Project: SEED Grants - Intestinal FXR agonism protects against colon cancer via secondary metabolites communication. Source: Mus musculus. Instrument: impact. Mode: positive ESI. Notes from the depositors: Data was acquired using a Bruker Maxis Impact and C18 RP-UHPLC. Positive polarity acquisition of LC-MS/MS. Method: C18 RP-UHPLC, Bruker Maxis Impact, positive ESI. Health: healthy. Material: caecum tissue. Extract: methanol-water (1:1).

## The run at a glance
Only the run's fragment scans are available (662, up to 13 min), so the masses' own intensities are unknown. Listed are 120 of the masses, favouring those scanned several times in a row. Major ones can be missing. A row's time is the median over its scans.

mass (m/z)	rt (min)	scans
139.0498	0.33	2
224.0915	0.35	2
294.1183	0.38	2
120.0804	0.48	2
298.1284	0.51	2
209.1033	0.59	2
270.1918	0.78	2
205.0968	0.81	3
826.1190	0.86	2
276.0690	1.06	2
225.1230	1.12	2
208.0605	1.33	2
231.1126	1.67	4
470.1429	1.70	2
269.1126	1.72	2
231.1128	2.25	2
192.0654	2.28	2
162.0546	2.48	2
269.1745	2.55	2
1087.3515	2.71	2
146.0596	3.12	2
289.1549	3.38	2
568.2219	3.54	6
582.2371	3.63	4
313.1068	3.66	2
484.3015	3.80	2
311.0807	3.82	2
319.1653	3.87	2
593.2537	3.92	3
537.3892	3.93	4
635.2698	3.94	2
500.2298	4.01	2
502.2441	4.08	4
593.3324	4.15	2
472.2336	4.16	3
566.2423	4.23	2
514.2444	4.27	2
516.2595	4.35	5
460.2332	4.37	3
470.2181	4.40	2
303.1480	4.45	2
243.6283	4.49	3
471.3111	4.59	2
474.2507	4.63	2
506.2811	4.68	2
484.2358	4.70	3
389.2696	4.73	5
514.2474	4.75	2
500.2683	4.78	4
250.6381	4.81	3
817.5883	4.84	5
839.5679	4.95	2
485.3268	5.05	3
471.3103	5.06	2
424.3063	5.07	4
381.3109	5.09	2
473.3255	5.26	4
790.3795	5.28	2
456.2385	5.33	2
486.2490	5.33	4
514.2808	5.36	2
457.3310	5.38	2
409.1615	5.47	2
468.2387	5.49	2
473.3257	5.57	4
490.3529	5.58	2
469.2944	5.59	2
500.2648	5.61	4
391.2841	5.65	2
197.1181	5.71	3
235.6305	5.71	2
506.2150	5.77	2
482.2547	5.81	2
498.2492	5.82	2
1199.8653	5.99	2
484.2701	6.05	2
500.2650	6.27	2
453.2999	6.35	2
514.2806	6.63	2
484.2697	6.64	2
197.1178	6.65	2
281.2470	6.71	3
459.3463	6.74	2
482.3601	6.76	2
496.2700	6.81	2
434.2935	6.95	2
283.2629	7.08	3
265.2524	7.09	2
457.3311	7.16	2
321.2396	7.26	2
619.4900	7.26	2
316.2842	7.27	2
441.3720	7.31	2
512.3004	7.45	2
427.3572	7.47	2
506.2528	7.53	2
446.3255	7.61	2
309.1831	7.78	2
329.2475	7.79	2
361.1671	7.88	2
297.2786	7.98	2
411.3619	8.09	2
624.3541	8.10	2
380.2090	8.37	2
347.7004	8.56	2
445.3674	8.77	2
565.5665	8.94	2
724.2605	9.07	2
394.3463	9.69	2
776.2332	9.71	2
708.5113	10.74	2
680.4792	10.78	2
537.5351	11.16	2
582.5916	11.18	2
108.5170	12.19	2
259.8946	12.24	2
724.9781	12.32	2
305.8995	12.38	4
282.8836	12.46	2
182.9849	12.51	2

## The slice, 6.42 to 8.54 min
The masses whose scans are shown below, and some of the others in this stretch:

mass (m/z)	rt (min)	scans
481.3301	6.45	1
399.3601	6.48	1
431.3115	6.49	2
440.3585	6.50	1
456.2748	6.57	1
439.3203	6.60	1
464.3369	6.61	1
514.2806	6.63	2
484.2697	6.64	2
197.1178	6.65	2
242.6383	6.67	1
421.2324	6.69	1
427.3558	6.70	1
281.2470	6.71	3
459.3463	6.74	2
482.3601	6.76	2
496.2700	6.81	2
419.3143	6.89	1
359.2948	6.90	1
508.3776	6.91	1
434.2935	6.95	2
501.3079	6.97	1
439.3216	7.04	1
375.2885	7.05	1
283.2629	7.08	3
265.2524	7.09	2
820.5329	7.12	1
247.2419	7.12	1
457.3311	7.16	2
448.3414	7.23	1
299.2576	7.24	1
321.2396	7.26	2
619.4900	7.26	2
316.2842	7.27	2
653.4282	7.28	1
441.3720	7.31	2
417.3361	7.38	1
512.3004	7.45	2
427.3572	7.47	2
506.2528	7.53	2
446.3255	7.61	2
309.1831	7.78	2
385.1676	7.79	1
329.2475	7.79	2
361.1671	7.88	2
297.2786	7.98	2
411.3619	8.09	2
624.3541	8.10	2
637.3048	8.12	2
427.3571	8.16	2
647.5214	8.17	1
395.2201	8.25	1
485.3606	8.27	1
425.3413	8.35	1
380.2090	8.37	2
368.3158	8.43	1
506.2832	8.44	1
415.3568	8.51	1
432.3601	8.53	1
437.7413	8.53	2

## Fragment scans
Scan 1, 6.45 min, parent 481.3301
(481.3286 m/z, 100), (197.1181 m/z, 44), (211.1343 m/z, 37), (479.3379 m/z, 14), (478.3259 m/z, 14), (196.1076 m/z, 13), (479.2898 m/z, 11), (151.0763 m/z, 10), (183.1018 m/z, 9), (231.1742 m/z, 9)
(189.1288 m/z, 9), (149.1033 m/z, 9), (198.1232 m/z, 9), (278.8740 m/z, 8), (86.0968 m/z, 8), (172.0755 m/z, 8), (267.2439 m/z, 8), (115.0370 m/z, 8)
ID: Small ions: 86.0968 C5H12N+. Commonly read as 86.0968 (leucine or isoleucine immonium), though other structures fit.

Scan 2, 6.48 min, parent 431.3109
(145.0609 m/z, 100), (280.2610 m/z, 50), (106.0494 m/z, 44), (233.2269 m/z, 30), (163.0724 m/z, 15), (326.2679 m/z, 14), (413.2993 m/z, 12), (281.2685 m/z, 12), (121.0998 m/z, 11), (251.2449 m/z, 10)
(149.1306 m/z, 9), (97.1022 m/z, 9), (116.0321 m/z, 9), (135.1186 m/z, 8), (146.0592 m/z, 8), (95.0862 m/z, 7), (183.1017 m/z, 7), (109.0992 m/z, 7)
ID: C22H43N2O6+; most likely C22H42N2O6 as [M+H]+. No structure assigned. Likely class: Carboxylic acids and derivatives. A better scan would help confirm this.
Candidates for C22H42N2O6 [M+H]+, with the chance of each: N-3-hydroxy-13-methyl-hexadecanoyl glycyl-serine, CC(C)CCCCCCCCCCCC(O)CC(=O)NCC(=O)NC(CO)C(=O)O (0.27); CCCCCCCCCCCCCCC(O)CC(=O)NCC(=O)NC(CO)C(=O)O (in silico) (0.04); something else (0.69)
Peak assignments: m/z 95.0862 C7H11+; m/z 106.0494 C3H8NO3+; m/z 145.0609 C5H9N2O3+; m/z 146.0592 C9H8NO+; m/z 183.1017 C10H15O3+; m/z 233.2269 C17H29+ (C5H14N2O6 lost); m/z 326.2679 C19H36NO3+ (C3H7NO3 lost); m/z 413.2993 C22H41N2O5+ (H2O lost)

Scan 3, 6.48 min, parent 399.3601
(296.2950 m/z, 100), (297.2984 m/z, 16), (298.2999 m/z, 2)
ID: [M+H]+ of C23H46N2O3; probably pendecamaine, CCCCCCCCCCCCCCCC(=O)NCCC[N+](C)(C)CC(=O)[O-] or a near isomer. Likely class: Carboxylic acids and derivatives.
Peak assignments: m/z 296.2950 C19H38NO+ (C4H9NO2 lost)

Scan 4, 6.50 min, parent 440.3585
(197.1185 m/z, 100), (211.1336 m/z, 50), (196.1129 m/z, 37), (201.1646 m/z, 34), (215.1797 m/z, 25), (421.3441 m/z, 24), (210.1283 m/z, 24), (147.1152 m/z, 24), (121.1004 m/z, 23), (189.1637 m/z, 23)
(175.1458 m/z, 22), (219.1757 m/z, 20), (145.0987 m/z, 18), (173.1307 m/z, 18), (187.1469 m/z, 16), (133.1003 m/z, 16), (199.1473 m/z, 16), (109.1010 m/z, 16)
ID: Tentative composition C30H47O2+. What was isolated is the M+1 isotope of that ion.

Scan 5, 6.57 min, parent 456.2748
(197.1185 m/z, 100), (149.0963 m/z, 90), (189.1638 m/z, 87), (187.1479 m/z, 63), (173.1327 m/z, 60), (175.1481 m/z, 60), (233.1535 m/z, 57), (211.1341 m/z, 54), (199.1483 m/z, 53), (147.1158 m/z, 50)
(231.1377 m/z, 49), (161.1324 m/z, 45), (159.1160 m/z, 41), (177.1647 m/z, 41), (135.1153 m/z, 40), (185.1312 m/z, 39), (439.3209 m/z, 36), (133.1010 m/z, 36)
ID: Ranked ion formulas (unconfirmed): C27H38NO5+, score 0.76. Under C27H38NO5+: fragments: 233.1535 C15H21O2+, 231.1377 C15H19O2+, 199.1483 C15H19+, 189.1638 C14H21+, 187.1479 C14H19+, 185.1312 C14H17+, 175.1481 C13H19+, 173.1327 C13H17+, 161.1324 C12H17+, 159.1160 C12H15+, 149.0963 C10H13O+, 147.1158 C11H15+, 133.1010 C10H13+.

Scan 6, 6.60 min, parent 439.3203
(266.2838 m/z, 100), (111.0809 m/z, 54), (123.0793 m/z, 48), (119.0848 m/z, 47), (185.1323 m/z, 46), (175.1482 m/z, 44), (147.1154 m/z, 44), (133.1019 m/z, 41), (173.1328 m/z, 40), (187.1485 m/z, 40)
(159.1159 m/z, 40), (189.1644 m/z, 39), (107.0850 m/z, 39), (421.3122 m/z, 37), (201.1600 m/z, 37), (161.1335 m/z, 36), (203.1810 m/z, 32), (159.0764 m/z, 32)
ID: Tentative composition C29H43O3+.

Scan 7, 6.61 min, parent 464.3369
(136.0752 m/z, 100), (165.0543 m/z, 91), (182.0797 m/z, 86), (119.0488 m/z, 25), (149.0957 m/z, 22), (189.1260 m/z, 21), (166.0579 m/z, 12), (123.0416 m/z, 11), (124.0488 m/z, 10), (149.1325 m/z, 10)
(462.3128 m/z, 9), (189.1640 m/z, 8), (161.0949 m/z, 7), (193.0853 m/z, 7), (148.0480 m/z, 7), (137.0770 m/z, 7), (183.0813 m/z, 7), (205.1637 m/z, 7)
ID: C27H46NO5+; most likely C27H45NO5 as [M+H]+. No structure assigned. Likely class: Carboxylic acids and derivatives.
Peak assignments: m/z 119.0488 C8H7O+; m/z 136.0752 C8H10NO+; m/z 149.0957 C10H13O+; m/z 149.1325 C11H17+; m/z 161.0949 C11H13O+; m/z 165.0543 C9H9O3+; m/z 182.0797 C9H12NO3+; m/z 189.1260 C13H17O+; m/z 189.1640 C14H21+; m/z 193.0853 C11H13O3+

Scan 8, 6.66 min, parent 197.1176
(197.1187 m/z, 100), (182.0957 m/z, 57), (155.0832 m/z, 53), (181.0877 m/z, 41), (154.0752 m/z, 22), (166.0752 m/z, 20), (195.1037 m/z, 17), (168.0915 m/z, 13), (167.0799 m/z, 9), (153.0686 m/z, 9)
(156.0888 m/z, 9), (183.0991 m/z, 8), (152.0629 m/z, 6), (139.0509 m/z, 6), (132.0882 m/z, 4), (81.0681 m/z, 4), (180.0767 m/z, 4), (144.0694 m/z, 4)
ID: Neutral losses: CH5N to 166.0752.

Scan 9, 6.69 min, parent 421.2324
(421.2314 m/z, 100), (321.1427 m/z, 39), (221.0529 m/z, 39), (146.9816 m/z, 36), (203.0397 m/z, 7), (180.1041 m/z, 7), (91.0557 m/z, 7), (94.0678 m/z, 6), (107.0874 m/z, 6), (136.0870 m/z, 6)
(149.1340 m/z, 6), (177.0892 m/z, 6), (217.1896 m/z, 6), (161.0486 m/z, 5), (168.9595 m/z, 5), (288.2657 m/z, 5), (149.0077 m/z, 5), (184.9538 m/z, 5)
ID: [M+Na]+ of C18H39O7P; best candidate, uncertain: Tri(butoxyethyl)phosphate, CCCCOCCOP(=O)(OCCOCCCC)OCCOCCCC.

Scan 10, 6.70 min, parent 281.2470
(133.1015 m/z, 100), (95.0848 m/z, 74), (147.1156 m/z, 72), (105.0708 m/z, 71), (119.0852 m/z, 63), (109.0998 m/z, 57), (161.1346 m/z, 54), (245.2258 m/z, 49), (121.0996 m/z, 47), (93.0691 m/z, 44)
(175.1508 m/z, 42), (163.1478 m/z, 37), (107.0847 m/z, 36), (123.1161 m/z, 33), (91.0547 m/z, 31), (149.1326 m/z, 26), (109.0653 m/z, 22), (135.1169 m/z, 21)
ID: Composition C18H33O2+; not identified further. Likely class: Fatty Acyls. A better scan would help confirm this.
Peak assignments: m/z 91.0547 C7H7+; m/z 93.0691 C7H9+ (C11H24O2 lost); m/z 95.0848 C7H11+ (C11H22O2 lost); m/z 107.0847 C8H11+ (C10H22O2 lost); m/z 109.0653 C7H9O+ (C11H24O lost); m/z 119.0852 C9H11+; m/z 123.1161 C9H15+ (C9H18O2 lost); m/z 133.1015 C10H13+; m/z 135.1169 C10H15+ (C8H18O2 lost); m/z 147.1156 C11H15+; m/z 149.1326 C11H17+ (C7H16O2 lost); m/z 163.1478 C12H19+ (C6H14O2 lost); m/z 245.2258 C18H29+ (2 H2O lost)

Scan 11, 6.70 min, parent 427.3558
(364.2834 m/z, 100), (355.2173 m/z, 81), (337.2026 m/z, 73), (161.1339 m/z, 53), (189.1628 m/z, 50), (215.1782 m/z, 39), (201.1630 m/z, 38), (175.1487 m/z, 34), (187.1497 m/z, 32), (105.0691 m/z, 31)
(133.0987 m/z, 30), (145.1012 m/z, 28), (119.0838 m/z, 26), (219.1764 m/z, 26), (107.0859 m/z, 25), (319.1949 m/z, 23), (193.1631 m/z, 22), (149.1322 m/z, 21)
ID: Tentative composition C29H47O2+. A better scan would help confirm this.

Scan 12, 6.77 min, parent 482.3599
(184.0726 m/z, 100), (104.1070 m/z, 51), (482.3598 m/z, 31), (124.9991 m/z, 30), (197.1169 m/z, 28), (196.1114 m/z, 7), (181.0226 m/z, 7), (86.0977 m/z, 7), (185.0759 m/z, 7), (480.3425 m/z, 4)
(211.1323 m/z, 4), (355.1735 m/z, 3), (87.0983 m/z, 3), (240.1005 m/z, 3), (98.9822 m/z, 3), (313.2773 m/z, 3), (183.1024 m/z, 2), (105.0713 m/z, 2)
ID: Probably LPC O-16:0, C24H52NO6P, as [M+H]+.
Peak assignments: m/z 104.1070 C5H14NO+; m/z 124.9991 C2H6O4P+; m/z 184.0726 C5H15NO4P+; m/z 197.1169 C11H17O3+; m/z 482.3598 C24H53NO6P+ precursor

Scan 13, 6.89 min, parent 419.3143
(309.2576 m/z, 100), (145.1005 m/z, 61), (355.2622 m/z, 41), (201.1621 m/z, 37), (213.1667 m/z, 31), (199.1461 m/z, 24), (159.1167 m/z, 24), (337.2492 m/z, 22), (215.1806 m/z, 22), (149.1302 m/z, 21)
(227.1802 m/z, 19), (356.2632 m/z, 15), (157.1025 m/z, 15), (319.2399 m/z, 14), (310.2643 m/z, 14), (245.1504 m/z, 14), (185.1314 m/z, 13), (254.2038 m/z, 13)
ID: Composition C26H43O4+; not identified further. A better scan would help confirm this.
Candidates for C26H42O4 [M+H]+, with the chance of each: COC(=O)CCC(C)C1CCC2C3CCC4CC(OC)CCC4(C)C3CC(=O)C12C (0.04); COC(=O)CCC(C)C1CCC2C3C(=O)CC4CC(OC)CCC4(C)C3CCC12C (0.03); COC(=O)CCC(C)C1CCC2C3C(OC)CC4CC(=O)CCC4(C)C3CCC12C (0.03); something else (0.90)
Peak assignments: m/z 145.1005 C11H13+; m/z 159.1167 C12H15+; m/z 185.1314 C14H17+; m/z 309.2576 C23H33+; m/z 310.2643 C23H34+•; m/z 319.2399 C24H31+; m/z 355.2622 C24H35O2+

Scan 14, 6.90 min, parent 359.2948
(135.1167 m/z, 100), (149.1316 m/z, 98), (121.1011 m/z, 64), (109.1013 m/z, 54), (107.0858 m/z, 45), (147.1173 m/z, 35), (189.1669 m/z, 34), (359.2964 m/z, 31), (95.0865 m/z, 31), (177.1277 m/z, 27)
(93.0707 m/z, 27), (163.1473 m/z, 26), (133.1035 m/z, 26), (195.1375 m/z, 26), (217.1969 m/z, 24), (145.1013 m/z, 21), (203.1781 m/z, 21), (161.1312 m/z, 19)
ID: [M+H-H2O]+ of C24H40O3; best candidate, uncertain: Lithocholic acid, CC(CCC(=O)O)C1CCC2C3CCC4CC(O)CCC4(C)C3CCC12C. Likely class: Steroids and steroid derivatives.
Candidates for C24H40O3 [M+H-H2O]+, with the chance of each: Lithocholic acid, CC(CCC(=O)O)C1CCC2C3CCC4CC(O)CCC4(C)C3CCC12C (0.58); CC(CCC(=O)O)C1CCC2C3CCC4CCCC(O)C4(C)C3CCC12C (0.04); 7alpha-Hydroxy-5beta-cholan-24-oic Acid, CC(CCC(=O)O)C1CCC2C3C(O)CC4CCCCC4(C)C3CCC12C (0.03); something else (0.35)
Peak assignments: m/z 107.0858 C8H11+; m/z 109.1013 C8H13+; m/z 121.1011 C9H13+; m/z 135.1167 C10H15+; m/z 145.1013 C11H13+; m/z 147.1173 C11H15+; m/z 149.1316 C11H17+; m/z 161.1312 C12H17+ (C12H22O2 lost); m/z 163.1473 C12H19+ (C12H20O2 lost); m/z 177.1277 C12H17O+ (C12H22O lost); m/z 195.1375 C12H19O2+ (C12H20 lost); m/z 203.1781 C15H23+ (C9H16O2 lost); m/z 359.2964 C24H39O2+ precursor

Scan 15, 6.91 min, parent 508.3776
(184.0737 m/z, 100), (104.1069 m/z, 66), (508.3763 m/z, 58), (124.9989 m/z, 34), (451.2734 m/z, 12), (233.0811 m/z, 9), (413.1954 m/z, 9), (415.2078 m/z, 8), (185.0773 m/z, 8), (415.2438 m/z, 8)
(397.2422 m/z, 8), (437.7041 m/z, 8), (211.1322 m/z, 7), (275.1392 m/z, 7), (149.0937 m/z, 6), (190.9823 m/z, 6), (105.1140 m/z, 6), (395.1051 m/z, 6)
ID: Tentative composition C26H55NO6P+. Likely class: Glycerophospholipids.
Peak assignments: m/z 104.1069 C5H14NO+; m/z 124.9989 C2H6O4P+; m/z 184.0737 C5H15NO4P+; m/z 211.1322 C12H19O3+; m/z 275.1392 C13H24O4P+; m/z 508.3763 C26H55NO6P+ precursor

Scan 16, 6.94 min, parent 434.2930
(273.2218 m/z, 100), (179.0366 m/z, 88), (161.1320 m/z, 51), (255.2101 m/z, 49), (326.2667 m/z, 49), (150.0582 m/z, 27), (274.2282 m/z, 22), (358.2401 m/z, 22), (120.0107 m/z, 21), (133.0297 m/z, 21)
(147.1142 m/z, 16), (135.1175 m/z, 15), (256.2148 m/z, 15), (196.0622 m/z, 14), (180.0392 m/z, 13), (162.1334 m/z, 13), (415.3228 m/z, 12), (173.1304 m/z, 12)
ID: [M+H]+ of C22H43NO5S; a weak lead is CCCCCCCCCCCCCCCC(=O)NC(CSCC(O)CO)C(=O)O or something close to it. Likely class: Carboxylic acids and derivatives.
Peak assignments: m/z 120.0107 C3H6NO2S+; m/z 135.1175 C10H15+; m/z 150.0582 C5H12NO2S+; m/z 161.1320 C12H17+; m/z 179.0366 C6H11O4S+; m/z 255.2101 C19H27+; m/z 273.2218 C19H29O+; m/z 274.2282 C19H30O+•; m/z 326.2667 C19H36NO3+ (C3H8O2S lost); m/z 358.2401 C19H36NO3S+ (C3H8O2 lost)

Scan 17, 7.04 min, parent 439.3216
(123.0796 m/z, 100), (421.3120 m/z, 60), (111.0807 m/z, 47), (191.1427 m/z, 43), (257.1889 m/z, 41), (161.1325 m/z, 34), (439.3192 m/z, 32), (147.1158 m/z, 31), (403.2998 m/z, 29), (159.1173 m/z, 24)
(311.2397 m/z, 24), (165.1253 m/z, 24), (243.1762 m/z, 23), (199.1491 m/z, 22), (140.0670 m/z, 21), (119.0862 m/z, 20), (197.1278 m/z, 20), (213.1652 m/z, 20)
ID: Tentative composition C29H43O3+.

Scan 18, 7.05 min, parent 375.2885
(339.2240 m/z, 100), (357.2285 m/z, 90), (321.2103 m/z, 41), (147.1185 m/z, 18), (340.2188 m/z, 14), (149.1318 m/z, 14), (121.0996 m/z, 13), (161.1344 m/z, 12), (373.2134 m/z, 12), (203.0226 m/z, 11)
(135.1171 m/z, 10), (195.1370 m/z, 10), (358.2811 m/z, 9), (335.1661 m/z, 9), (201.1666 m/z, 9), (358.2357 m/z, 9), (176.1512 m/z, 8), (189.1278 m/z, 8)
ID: Tentative composition C24H39O3+. Much of the strong signal is not assigned to this ion.

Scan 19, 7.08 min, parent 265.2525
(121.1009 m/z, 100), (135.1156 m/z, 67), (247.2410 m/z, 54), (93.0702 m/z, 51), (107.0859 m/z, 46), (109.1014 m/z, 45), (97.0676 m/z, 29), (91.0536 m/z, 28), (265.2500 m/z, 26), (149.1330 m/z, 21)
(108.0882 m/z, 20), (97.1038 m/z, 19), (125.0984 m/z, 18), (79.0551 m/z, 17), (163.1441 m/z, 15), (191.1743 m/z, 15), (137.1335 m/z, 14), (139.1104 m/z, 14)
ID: Composition C18H33O+; not identified further.
Peak assignments: m/z 91.0536 C7H7+; m/z 93.0702 C7H9+ (C11H24O lost); m/z 107.0859 C8H11+ (C10H22O lost); m/z 109.1014 C8H13+ (C10H20O lost); m/z 121.1009 C9H13+ (C9H20O lost); m/z 135.1156 C10H15+ (C8H18O lost); m/z 139.1104 C9H15O+ (C9H18 lost); m/z 149.1330 C11H17+ (C7H16O lost); m/z 247.2410 C18H31+ (H2O lost); m/z 265.2500 C18H33O+ precursor

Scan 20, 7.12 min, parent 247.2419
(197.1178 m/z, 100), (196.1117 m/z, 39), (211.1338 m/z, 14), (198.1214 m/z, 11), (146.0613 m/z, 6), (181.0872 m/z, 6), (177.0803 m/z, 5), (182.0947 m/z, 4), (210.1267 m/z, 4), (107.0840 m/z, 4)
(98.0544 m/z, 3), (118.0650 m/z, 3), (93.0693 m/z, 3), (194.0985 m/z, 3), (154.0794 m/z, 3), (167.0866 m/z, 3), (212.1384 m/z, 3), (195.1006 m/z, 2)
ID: Tentative composition C18H31+. Another ion of the same compound would help confirm this. Much of the strong signal is not assigned to this ion.

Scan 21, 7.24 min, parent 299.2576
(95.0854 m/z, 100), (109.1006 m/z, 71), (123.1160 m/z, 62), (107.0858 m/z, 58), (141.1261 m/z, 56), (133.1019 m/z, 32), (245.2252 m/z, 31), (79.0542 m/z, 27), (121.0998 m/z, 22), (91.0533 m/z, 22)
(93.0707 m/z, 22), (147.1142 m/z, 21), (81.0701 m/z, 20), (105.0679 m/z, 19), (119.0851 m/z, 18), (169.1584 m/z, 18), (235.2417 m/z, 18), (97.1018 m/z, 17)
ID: Composition C18H35O3+; not identified further. Likely class: Fatty Acyls.
Peak assignments: m/z 79.0542 C6H7+; m/z 81.0701 C6H9+; m/z 91.0533 C7H7+; m/z 95.0854 C7H11+; m/z 97.1018 C7H13+; m/z 107.0858 C8H11+; m/z 109.1006 C8H13+ (C10H22O3 lost); m/z 119.0851 C9H11+; m/z 123.1160 C9H15+ (C9H20O3 lost); m/z 141.1261 C9H17O+ (C9H18O2 lost); m/z 169.1584 C11H21O+ (C7H14O2 lost); m/z 235.2417 C17H31+ (CH2O2 + H2O lost); m/z 245.2252 C18H29+ (3 H2O lost)

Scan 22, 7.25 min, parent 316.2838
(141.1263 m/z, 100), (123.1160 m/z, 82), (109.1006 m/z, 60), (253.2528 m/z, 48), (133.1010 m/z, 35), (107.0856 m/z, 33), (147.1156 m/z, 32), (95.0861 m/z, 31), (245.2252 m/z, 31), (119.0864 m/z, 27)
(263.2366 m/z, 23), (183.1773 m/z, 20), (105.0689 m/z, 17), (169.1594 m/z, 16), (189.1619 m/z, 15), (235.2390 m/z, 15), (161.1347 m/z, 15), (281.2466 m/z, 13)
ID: C18H38NO3+; most likely C18H34O3 as [M+NH4]+. No structure assigned. Likely class: Fatty Acyls.
Candidates for C18H34O3 [M+NH4]+, with the chance of each: 10-Oxooctadecanoic acid, CCCCCCCCC(=O)CCCCCCCCC(=O)O (0.48); 9-Oxooctadecanoic acid, CCCCCCCCCC(=O)CCCCCCCC(=O)O (0.03); something else (0.49)
Peak assignments: m/z 95.0861 C7H11+; m/z 105.0689 C8H9+; m/z 107.0856 C8H11+; m/z 109.1006 C8H13+; m/z 123.1160 C9H15+; m/z 133.1010 C10H13+; m/z 141.1263 C9H17O+ (C9H21NO2 lost); m/z 147.1156 C11H15+; m/z 245.2252 C18H29+; m/z 253.2528 C17H33O+ (CH5NO2 lost); m/z 263.2366 C18H31O+ (2 H2O + NH3 lost); m/z 281.2466 C18H33O2+ (H2O + NH3 lost)

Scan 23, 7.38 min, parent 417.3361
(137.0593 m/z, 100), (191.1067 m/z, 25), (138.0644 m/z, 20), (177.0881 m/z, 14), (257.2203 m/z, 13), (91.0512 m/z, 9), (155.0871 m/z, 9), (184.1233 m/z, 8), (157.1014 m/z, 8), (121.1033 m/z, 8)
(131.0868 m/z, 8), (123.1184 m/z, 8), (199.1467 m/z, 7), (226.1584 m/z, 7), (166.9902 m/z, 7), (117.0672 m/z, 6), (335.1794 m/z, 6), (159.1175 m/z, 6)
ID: Composition C27H45O3+; not identified further.
Candidates for C27H46O4 [M+H-H2O]+, with the chance of each: [16]-Gingerol, CCCCCCCCCCCCCCCC(O)CC(=O)CCc1ccc(O)c(OC)c1 (0.14); something else (0.86)
Peak assignments: m/z 137.0593 C8H9O2+; m/z 157.1014 C12H13+; m/z 191.1067 C12H15O2+; m/z 199.1467 C15H19+

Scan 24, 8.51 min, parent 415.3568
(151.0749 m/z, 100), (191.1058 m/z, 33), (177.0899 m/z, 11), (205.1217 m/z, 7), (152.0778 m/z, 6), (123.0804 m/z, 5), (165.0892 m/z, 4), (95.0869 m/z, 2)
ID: Tentative composition C28H47O2+. Likely class: Prenol lipids.
Peak assignments: m/z 123.0804 C8H11O+; m/z 151.0749 C9H11O2+; m/z 177.0899 C11H13O2+; m/z 191.1058 C12H15O2+; m/z 205.1217 C13H17O2+

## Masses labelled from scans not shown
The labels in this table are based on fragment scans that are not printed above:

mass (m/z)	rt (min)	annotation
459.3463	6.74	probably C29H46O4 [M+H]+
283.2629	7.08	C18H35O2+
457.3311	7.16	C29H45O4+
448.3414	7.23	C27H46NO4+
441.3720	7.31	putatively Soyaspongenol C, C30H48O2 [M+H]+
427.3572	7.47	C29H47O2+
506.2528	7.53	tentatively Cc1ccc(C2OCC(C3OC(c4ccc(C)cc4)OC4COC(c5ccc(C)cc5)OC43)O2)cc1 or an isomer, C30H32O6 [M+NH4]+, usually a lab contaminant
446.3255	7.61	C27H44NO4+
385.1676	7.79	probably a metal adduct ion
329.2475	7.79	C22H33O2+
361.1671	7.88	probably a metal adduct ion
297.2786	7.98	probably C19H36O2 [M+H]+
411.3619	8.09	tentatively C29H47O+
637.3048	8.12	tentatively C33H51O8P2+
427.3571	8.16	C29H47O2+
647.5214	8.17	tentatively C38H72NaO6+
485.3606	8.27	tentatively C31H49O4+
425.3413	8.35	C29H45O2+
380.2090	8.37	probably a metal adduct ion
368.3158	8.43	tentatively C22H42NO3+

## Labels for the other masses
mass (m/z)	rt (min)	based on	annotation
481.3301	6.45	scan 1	unknown
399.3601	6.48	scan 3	likely pendecamaine or an isomer, C23H46N2O3 [M+H]+, usually a lab contaminant
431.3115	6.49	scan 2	probably C22H42N2O6 [M+H]+
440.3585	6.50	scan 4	perhaps an isotope peak of C30H47O2+
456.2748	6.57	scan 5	unknown
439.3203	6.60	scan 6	tentatively C29H43O3+
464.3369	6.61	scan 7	probably C27H45NO5 [M+H]+
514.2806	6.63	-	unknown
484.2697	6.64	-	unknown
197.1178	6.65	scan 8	unknown
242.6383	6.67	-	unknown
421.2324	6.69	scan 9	tentatively Tri(butoxyethyl)phosphate, C18H39O7P [M+Na]+, usually a lab contaminant
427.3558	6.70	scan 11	tentatively C29H47O2+
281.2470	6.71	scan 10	probably C18H33O2+
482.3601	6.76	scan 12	likely LPC O-16:0, C24H52NO6P [M+H]+
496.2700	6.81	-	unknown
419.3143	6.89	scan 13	probably C26H43O4+
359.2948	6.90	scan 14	tentatively Lithocholic acid, C24H40O3 [M+H-H2O]+
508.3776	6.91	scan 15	tentatively C26H55NO6P+
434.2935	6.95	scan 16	tentatively CCCCCCCCCCCCCCCC(=O)NC(CSCC(O)CO)C(=O)O or an isomer, C22H43NO5S [M+H]+
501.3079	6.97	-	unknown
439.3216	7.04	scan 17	tentatively C29H43O3+
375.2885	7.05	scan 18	tentatively C24H39O3+ (the spectrum may be mixed)
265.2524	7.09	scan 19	C18H33O+
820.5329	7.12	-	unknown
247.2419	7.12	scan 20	tentatively C18H31+ (the spectrum may be mixed)
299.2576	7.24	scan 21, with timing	probably [M+H]+ of the molecule that gives 316.2842 (C18H34O3)
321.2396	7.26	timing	probably [M+Na]+ of the molecule that gives 316.2842 (C18H34O3)
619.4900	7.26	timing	probably [2M+Na]+ of the molecule that gives 316.2842 (C18H34O3)
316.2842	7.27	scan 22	probably C18H34O3 [M+NH4]+
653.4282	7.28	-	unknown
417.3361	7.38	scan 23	C27H45O3+
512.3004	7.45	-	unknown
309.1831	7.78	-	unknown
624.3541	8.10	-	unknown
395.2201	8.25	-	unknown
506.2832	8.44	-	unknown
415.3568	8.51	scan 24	tentatively C28H47O2+
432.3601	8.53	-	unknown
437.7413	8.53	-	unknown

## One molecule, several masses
- At 7.27 min, 4 masses probably come from one molecule, C18H34O3: 316.2842 [M+NH4]+, 299.2576 [M+H]+, 321.2396 [M+Na]+ and 619.4900 [2M+Na]+.